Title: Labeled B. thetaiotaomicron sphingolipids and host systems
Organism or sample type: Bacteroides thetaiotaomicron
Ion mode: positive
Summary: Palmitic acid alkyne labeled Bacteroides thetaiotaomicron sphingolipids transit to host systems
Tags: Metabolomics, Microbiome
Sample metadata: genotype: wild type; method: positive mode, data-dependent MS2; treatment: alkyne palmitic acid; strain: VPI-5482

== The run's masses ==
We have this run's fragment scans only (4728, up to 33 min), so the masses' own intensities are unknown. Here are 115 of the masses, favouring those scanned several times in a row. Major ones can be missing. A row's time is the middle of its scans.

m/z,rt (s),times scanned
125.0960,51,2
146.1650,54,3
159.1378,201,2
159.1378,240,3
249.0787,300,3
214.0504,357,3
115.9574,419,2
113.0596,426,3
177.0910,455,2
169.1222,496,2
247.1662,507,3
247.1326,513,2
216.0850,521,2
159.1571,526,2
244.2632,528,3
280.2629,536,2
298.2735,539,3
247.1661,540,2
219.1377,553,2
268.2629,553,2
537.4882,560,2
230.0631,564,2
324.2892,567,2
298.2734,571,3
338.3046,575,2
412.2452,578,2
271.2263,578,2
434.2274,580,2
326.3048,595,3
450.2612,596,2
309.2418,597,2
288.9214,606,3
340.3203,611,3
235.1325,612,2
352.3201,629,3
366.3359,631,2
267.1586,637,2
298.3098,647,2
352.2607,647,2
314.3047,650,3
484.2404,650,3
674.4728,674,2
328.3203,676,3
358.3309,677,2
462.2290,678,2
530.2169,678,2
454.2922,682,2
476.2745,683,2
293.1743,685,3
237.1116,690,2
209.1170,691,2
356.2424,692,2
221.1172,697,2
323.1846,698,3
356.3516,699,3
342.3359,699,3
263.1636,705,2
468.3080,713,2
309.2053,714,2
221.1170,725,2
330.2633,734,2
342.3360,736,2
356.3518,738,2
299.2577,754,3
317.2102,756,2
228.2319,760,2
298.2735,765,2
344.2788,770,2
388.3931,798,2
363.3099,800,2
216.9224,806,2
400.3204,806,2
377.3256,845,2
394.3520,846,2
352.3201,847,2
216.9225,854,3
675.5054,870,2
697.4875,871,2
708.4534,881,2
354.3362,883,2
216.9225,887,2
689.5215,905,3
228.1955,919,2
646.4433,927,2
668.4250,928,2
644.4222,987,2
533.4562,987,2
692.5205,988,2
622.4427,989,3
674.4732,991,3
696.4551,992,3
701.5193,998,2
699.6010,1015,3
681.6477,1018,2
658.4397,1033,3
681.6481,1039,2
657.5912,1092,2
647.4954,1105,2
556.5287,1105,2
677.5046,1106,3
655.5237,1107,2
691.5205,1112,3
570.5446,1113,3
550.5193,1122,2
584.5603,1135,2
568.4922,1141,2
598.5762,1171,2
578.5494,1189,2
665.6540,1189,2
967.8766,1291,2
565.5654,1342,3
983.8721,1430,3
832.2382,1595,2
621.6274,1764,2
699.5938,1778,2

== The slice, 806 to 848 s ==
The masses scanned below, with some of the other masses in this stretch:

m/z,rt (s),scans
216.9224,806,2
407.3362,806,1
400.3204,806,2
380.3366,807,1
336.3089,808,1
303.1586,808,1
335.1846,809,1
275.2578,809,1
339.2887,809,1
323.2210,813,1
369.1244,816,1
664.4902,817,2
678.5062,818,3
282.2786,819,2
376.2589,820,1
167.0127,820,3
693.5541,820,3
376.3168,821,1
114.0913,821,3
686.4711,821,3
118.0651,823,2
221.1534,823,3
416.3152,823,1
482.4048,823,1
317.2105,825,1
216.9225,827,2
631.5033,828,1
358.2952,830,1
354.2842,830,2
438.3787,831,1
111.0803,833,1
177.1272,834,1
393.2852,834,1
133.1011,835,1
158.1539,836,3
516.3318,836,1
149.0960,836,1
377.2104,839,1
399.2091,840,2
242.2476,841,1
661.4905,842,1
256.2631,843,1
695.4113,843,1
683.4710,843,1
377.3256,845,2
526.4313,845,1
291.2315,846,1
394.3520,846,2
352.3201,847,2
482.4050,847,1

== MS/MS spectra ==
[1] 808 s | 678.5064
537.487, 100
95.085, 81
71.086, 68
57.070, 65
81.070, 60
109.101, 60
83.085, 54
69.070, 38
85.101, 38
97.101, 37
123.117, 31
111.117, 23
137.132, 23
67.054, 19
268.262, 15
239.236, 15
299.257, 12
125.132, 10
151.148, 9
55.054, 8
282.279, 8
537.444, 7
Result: [M+H]+ of PE 31:0, C36H72NO8P (rule-based lipid annotation). Only the total of carbons and double bonds is known.
Assigned peaks: 537.487 C34H65O4+ (C2H8NO4P lost); 537.444 C33H62O3P+; 299.257 C18H35O3+; 282.279 C18H36NO+; 268.262 C17H34NO+; 239.236 C16H31O+; 151.148 C11H19+; 137.132 C10H17+; 125.132 C9H17+; 123.117 C9H15+; 111.117 C8H15+; 109.101 C8H13+; 97.101 C7H13+; 95.085 C7H11+; 85.101 C6H13+; 83.085 C6H11+; 81.070 C6H9+; 71.086 C5H11+; 69.070 C5H9+; 67.054 C5H7+; 57.070 C4H9+; 55.054 C4H7+

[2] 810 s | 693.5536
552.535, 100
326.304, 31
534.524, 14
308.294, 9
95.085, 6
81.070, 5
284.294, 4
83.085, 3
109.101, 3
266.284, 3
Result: Likely formula C37H77N2O7P ([M+H]+, ion C37H78N2O7P+). Estimated probability 0.97. Likely class: Organic phosphoric acids and derivatives.
Assigned peaks: 552.535 C35H70NO3+ (C2H8NO4P lost); 534.524 C35H68NO2+; 326.304 C20H40NO2+; 308.294 C20H38NO+; 95.085 C7H11+; 81.070 C6H9+

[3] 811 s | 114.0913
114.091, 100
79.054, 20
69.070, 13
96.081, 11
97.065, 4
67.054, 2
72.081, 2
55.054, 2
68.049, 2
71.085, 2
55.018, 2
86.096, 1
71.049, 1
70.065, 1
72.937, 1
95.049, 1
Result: The ion is C6H12NO+. Estimated probability 1.00.
Assigned peaks: 114.091 precursor; 97.065 C6H9O+ (NH3 lost); 96.081 C6H10N+ (H2O lost); 86.096 C5H12N+ (CO lost); 79.054 C6H7+ (H2O + NH3 lost); 72.081 C4H10N+ (C2H2O lost); 71.085 C5H11+ (HNCO lost); 71.049 C4H7O+ (C2H5N lost); 70.065 C4H8N+ (C2H4O lost); 69.070 C5H9+ (CH3NO lost); 68.049 C4H6N+ (C2H6O lost); 67.054 C5H7+ (CH5NO lost); 55.054 C4H7+ (C2H5NO lost); 55.018 C3H3O+ (C3H9N lost)

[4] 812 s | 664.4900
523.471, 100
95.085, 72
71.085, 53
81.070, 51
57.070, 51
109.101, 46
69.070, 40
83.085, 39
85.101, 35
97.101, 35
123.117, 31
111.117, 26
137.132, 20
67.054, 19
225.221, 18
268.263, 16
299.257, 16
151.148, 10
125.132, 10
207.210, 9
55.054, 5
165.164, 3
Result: [M+H]+ of PE 30:0, C35H70NO8P (rule-based lipid annotation).
Assigned peaks: 523.471 C33H63O4+ (C2H8NO4P lost); 299.257 C18H35O3+; 268.263 C17H34NO+; 225.221 C15H29O+; 207.210 C15H27+; 151.148 C11H19+; 137.132 C10H17+; 125.132 C9H17+; 123.117 C9H15+; 111.117 C8H15+; 109.101 C8H13+; 97.101 C7H13+; 95.085 C7H11+; 85.101 C6H13+; 83.085 C6H11+; 81.070 C6H9+; 71.085 C5H11+; 69.070 C5H9+; 67.054 C5H7+; 57.070 C4H9+; 55.054 C4H7+

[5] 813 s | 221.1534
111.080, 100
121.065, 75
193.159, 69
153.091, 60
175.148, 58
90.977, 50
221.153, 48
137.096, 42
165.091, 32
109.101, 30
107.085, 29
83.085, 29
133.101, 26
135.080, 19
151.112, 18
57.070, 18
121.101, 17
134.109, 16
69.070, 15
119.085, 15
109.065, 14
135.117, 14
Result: The ion is C14H21O2+. Estimated probability 1.00.
Assigned peaks: 221.153 precursor; 193.159 C13H21O+ (CO lost); 175.148 C13H19+ (CH2O2 lost); 165.091 C10H13O2+ (C4H8 lost); 153.091 C9H13O2+ (C5H8 lost); 151.112 C10H15O+ (C4H6O lost); 137.096 C9H13O+ (C5H8O lost); 135.117 C10H15+ (C4H6O2 lost); 135.080 C9H11O+ (C5H10O lost); 134.109 C10H14+•; 133.101 C10H13+ (C4H8O2 lost); 121.101 C9H13+ (C5H8O2 lost); 121.065 C8H9O+ (C6H12O lost); 119.085 C9H11+ (C5H10O2 lost); 111.080 C7H11O+ (C7H10O lost); 109.101 C8H13+ (C6H8O2 lost); 109.065 C7H9O+ (C7H12O lost); 107.085 C8H11+ (C6H10O2 lost); 83.085 C6H11+ (C8H10O2 lost); 69.070 C5H9+ (C9H12O2 lost); 57.070 C4H9+ (C10H12O2 lost)

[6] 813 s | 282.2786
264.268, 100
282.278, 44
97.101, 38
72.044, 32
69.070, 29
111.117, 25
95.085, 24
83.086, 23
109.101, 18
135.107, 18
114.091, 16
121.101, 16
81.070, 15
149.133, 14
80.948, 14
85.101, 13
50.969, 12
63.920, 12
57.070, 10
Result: The ion is C18H36NO+. Estimated probability 0.98.
Assigned peaks: 282.278 precursor; 264.268 C18H34N+ (H2O lost); 149.133 C11H17+; 121.101 C9H13+; 114.091 C6H12NO+ (C12H24 lost); 111.117 C8H15+ (C10H21NO lost); 109.101 C8H13+ (C10H23NO lost); 97.101 C7H13+ (C11H23NO lost); 95.085 C7H11+ (C11H25NO lost); 85.101 C6H13+ (C12H23NO lost); 83.086 C6H11+ (C12H25NO lost); 81.070 C6H9+; 72.044 C3H6NO+; 69.070 C5H9+; 57.070 C4H9+

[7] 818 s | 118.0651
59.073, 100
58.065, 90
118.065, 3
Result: The ion is C8H8N+.

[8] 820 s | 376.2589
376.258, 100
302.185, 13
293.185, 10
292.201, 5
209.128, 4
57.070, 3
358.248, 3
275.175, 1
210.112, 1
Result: [M+H]+ of C21H33N3O3, probably CC(C)(C)C(=O)Nc1cc(NC(=O)C(C)(C)C)cc(NC(=O)C(C)(C)C)c1. Estimated probability 0.76. Likely class: Benzene and substituted derivatives.
Candidates for C21H33N3O3 [M+H]+, with the chance of each: 76% CC(C)(C)C(=O)Nc1cc(NC(=O)C(C)(C)C)cc(NC(=O)C(C)(C)C)c1; 24% not listed
Assigned peaks: 376.258 precursor; 358.248 C21H32N3O2+ (H2O lost); 302.185 C17H24N3O2+ (C4H10O lost); 293.185 C16H25N2O3+ (C5H9N lost); 292.201 C16H26N3O2+ (C5H8O lost); 275.175 C16H23N2O2+ (C5H11NO lost); 209.128 C11H17N2O2+ (C10H17NO lost); 57.070 C4H9+

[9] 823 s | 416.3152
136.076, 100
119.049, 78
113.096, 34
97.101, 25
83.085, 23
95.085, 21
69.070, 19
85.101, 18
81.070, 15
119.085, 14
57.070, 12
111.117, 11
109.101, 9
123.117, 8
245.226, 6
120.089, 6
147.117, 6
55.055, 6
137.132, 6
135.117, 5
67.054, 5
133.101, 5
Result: The ion is C26H42NO3+. Estimated probability 0.95.
Assigned peaks: 245.226 C18H29+ (C8H13NO3 lost); 147.117 C11H15+; 137.132 C10H17+; 136.076 C8H10NO+; 135.117 C10H15+; 133.101 C10H13+; 123.117 C9H15+; 119.085 C9H11+; 119.049 C8H7O+; 113.096 C7H13O+; 111.117 C8H15+; 109.101 C8H13+; 97.101 C7H13+; 95.085 C7H11+; 85.101 C6H13+; 83.085 C6H11+; 81.070 C6H9+; 69.070 C5H9+; 67.054 C5H7+; 57.070 C4H9+; 55.055 C4H7+

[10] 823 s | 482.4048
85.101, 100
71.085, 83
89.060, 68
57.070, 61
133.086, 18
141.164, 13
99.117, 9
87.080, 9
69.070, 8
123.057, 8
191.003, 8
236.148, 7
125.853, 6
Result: Likely formula C25H52O7 ([M+NH4]+, ion C25H56NO7+). Estimated probability 0.94. Likely class: Organooxygen compounds.
Candidates for C25H52O7 [M+NH4]+, with the chance of each: 21% CCCCCCCCCCOCC(C)OCC(C)OCC(C)OCCOCCOCCO (in silico); 3% CCCCCCCCCCCCCOCCOCCOCCOCCOCCOCCO; 76% not listed
Assigned peaks: 236.148 C10H22NO5+; 141.164 C10H21+; 99.117 C7H15+; 87.080 C5H11O+; 85.101 C6H13+; 71.085 C5H11+; 69.070 C5H9+; 57.070 C4H9+

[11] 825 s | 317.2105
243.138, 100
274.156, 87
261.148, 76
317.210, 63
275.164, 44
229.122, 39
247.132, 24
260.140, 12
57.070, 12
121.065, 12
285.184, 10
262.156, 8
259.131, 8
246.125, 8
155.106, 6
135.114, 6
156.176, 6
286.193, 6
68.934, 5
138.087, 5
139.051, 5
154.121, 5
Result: Mass differences fit CH4O to 285.184, C3H6 to 275.164, C4H8 to 261.148. Formula candidates: C20H29O3+ 0.84. If C20H29O3+: assigned product ions: 285.184 C19H25O2+, 275.164 C17H23O3+, 261.148 C16H21O3+, 247.132 C15H19O3+, 243.138 C16H19O2+, 229.122 C15H17O2+, 155.106 C9H15O2+, 121.065 C8H9O+, 57.070 C4H9+. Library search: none.

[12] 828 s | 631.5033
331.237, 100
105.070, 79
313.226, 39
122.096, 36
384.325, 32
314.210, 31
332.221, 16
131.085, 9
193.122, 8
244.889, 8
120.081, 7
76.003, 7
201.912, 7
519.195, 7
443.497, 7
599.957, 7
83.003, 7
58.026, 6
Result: Formula candidates: C38H67N2O5+ 0.57. If C38H67N2O5+: fragment formulas: 384.325 C26H42NO+, 332.221 C20H30NO3+, 331.237 C20H31N2O2+, 314.210 C20H28NO2+, 313.226 C20H29N2O+, 193.122 C12H17O2+, 131.085 C10H11+, 122.096 C8H12N+, 120.081 C8H10N+, 105.070 C8H9+, 76.003 CH2NO3+. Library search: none.

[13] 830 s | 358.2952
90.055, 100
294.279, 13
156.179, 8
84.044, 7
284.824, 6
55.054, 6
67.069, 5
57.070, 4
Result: Best ion formula, uncertain: C20H40NO4+. Estimated probability 0.79. Likely class: Carboxylic acids and derivatives.
Assigned peaks: 294.279 C19H36NO+ (CH2O2 + H2O lost); 90.055 C3H8NO2+; 84.044 C4H6NO+; 57.070 C4H9+; 55.054 C4H7+

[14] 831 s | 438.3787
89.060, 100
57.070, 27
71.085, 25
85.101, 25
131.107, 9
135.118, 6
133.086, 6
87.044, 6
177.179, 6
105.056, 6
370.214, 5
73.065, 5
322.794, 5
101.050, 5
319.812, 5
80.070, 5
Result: Likely formula C23H48O6 ([M+NH4]+, ion C23H52NO6+). Estimated probability 0.92. Likely class: Organooxygen compounds.
Candidates for C23H48O6 [M+NH4]+, with the chance of each: 28% 2-[2-[2-[2-(2-tridecoxyethoxy)ethoxy]ethoxy]ethoxy]ethanol, CCCCCCCCCCCCCOCCOCCOCCOCCOCCO; 72% not listed
Assigned peaks: 131.107 C7H15O2+; 87.044 C4H7O2+; 85.101 C6H13+; 73.065 C4H9O+; 71.085 C5H11+; 57.070 C4H9+

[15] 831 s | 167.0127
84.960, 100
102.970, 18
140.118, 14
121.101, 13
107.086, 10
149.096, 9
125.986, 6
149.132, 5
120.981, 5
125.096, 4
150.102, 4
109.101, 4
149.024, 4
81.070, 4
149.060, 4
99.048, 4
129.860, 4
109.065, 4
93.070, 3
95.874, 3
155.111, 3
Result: Formula: undetermined. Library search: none.

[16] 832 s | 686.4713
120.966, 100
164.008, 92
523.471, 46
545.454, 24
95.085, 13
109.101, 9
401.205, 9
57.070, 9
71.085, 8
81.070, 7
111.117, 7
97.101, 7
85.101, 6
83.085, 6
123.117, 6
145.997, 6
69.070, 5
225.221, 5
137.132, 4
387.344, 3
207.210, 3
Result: The ion is C35H70NNaO8P+. Estimated probability 0.97. Likely class: Glycerophospholipids.
Assigned peaks: 545.454 C33H62NaO4+ (C2H8NO4P lost); 523.471 C33H63O4+ (C2H7NNaO4P lost); 401.205 C18H35NaO6P+; 225.221 C15H29O+; 164.008 C2H8NNaO4P+; 145.997 C2H6NNaO3P+; 123.117 C9H15+; 111.117 C8H15+; 109.101 C8H13+; 97.101 C7H13+; 95.085 C7H11+; 85.101 C6H13+; 83.085 C6H11+; 81.070 C6H9+; 71.085 C5H11+; 69.070 C5H9+; 57.070 C4H9+

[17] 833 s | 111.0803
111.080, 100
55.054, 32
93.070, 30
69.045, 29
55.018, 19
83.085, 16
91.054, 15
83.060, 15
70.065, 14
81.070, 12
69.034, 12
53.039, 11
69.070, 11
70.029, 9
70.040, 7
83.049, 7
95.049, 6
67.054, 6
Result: Mass differences fit H2O to 93.070, CO to 83.085, CH2O to 81.070, C4H8 to 55.018. By mass alone: 95.049 C6H7O+, 93.070 C7H9+, 83.085 C6H11+, 83.060 C4H7N2+, 83.049 C5H7O+, 81.070 C6H9+, 70.065 C4H8N+, 70.040 C2H4N3+, 69.070 C5H9+, 69.045 C3H5N2+, 69.034 C4H5O+, 67.054 C5H7+, 55.054 C4H7+, 55.018 C3H3O+, 53.039 C4H5+. Formula: undetermined. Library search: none.

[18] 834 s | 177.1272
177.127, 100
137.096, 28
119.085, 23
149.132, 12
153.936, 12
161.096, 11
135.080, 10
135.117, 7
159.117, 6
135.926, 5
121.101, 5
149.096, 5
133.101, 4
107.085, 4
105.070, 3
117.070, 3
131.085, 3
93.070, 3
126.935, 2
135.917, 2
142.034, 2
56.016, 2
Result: The ion is C12H17O+. Estimated probability 0.98.
Assigned peaks: 177.127 precursor; 161.096 C11H13O+ (CH4 lost); 159.117 C12H15+ (H2O lost); 149.132 C11H17+ (CO lost); 149.096 C10H13O+ (C2H4 lost); 137.096 C9H13O+ (C3H4 lost); 135.117 C10H15+ (C2H2O lost); 135.080 C9H11O+ (C3H6 lost); 133.101 C10H13+ (C2H4O lost); 131.085 C10H11+ (C2H6O lost); 121.101 C9H13+ (C3H4O lost); 119.085 C9H11+ (C3H6O lost); 117.070 C9H9+ (C3H8O lost); 107.085 C8H11+ (C4H6O lost); 105.070 C8H9+ (C4H8O lost); 93.070 C7H9+ (C5H8O lost)

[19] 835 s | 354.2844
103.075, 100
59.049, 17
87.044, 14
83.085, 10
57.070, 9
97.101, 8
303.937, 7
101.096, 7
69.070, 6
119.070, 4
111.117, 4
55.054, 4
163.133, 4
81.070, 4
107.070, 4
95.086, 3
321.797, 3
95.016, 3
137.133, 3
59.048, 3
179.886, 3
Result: Likely formula C17H36O6 ([M+NH4]+, ion C17H40NO6+). Estimated probability 0.89. Likely class: Organooxygen compounds.
Candidates for C17H36O6 [M+NH4]+, with the chance of each: 37% CCCCOCCOCCOCOCCOCCOCCCC; 63% not listed
Assigned peaks: 163.133 C8H19O3+ (C9H21NO3 lost); 119.070 C5H11O3+; 111.117 C8H15+; 103.075 C5H11O2+; 101.096 C6H13O+; 97.101 C7H13+; 87.044 C4H7O2+; 83.085 C6H11+; 69.070 C5H9+; 59.049 C3H7O+; 57.070 C4H9+; 55.054 C4H7+

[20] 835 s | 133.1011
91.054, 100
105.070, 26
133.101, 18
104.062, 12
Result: The ion is C10H13+. Estimated probability 0.99.
Assigned peaks: 133.101 precursor; 105.070 C8H9+ (C2H4 lost); 104.062 C8H8+•; 91.054 C7H7+ (C3H6 lost)

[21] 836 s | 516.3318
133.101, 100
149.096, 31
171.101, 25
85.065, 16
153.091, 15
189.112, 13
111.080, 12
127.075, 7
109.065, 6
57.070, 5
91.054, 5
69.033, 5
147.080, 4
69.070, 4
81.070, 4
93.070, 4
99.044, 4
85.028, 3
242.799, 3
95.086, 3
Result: Likely formula C30H42O6 ([M+NH4]+, ion C30H46NO6+). Estimated probability 0.73.
Assigned peaks: 189.112 C9H17O4+; 171.101 C9H15O3+; 153.091 C9H13O2+; 149.096 C10H13O+; 147.080 C10H11O+; 133.101 C10H13+; 127.075 C7H11O2+; 111.080 C7H11O+; 109.065 C7H9O+; 91.054 C7H7+; 85.065 C5H9O+; 69.070 C5H9+; 69.033 C4H5O+; 57.070 C4H9+

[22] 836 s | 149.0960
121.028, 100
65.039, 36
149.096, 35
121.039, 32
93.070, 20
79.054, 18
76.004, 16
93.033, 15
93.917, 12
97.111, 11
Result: The ion is C10H13O+.

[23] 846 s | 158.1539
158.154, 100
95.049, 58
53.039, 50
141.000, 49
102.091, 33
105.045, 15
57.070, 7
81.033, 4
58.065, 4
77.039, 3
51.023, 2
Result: Likely formula C9H19NO ([M+H]+, ion C9H20NO+).

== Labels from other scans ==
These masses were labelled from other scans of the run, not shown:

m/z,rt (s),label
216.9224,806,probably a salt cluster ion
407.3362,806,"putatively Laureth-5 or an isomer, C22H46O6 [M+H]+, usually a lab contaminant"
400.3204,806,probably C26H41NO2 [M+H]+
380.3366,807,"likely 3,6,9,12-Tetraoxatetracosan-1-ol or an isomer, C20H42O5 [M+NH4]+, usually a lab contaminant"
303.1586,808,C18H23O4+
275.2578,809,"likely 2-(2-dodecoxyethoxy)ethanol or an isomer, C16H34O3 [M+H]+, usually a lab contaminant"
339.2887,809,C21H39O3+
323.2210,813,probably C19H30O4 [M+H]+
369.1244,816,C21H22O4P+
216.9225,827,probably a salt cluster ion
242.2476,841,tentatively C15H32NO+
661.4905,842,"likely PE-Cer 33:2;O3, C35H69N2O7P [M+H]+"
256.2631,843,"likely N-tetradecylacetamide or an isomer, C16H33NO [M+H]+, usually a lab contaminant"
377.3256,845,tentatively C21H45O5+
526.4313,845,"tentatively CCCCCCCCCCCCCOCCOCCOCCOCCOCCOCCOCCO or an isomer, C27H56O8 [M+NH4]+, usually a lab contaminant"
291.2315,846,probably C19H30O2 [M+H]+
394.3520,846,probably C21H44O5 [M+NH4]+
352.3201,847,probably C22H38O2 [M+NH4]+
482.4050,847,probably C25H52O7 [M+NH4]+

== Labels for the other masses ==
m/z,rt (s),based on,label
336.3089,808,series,"probably an ethoxylated polymer, one of a series with steps of C2H4O"
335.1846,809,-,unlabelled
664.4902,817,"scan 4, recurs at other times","PE 30:0, C35H70NO8P [M+H]+ (perhaps background, or a peak's tail)"
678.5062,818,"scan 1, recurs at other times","PE 31:0, C36H72NO8P [M+H]+ (perhaps background, or a peak's tail)"
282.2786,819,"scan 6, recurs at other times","C18H36NO+ (perhaps background, or a peak's tail)"
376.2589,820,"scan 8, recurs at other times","likely CC(C)(C)C(=O)Nc1cc(NC(=O)C(C)(C)C)cc(NC(=O)C(C)(C)C)c1, C21H33N3O3 [M+H]+, usually a lab contaminant (perhaps background, or a peak's tail)"
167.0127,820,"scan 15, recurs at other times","unlabelled (perhaps background, or a peak's tail)"
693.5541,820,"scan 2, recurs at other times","probably C37H77N2O7P [M+H]+ (perhaps background, or a peak's tail)"
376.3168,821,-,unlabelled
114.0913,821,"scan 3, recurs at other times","C6H12NO+ (perhaps background, or a peak's tail)"
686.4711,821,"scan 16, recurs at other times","C35H70NNaO8P+ (perhaps background, or a peak's tail)"
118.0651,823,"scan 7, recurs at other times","probably C8H8N+ (perhaps background, or a peak's tail)"
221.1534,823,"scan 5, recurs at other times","C14H21O2+ (perhaps background, or a peak's tail)"
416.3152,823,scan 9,C26H42NO3+
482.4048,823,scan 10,probably C25H52O7 [M+NH4]+
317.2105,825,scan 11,unlabelled
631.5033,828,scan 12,unlabelled
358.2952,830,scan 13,tentatively C20H40NO4+
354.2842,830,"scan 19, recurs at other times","probably C17H36O6 [M+NH4]+ (perhaps background, or a peak's tail)"
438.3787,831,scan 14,probably C23H48O6 [M+NH4]+
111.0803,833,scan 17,unlabelled
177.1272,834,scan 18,C12H17O+
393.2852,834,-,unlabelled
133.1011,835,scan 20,C10H13+
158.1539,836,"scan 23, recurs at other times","probably C9H19NO [M+H]+ (perhaps background, or a peak's tail)"
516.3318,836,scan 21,probably C30H42O6 [M+NH4]+
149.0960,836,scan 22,probably C10H13O+
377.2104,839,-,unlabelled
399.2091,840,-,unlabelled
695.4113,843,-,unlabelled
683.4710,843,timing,probably [M+Na]+ of the molecule that gives 661.4905 (likely PE-Cer 33:2;O3)

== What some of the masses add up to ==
- At 842 s, 2 masses probably come from one molecule, likely PE-Cer 33:2;O3 (C35H69N2O7P): 661.4905 [M+H]+ and 683.4710 [M+Na]+.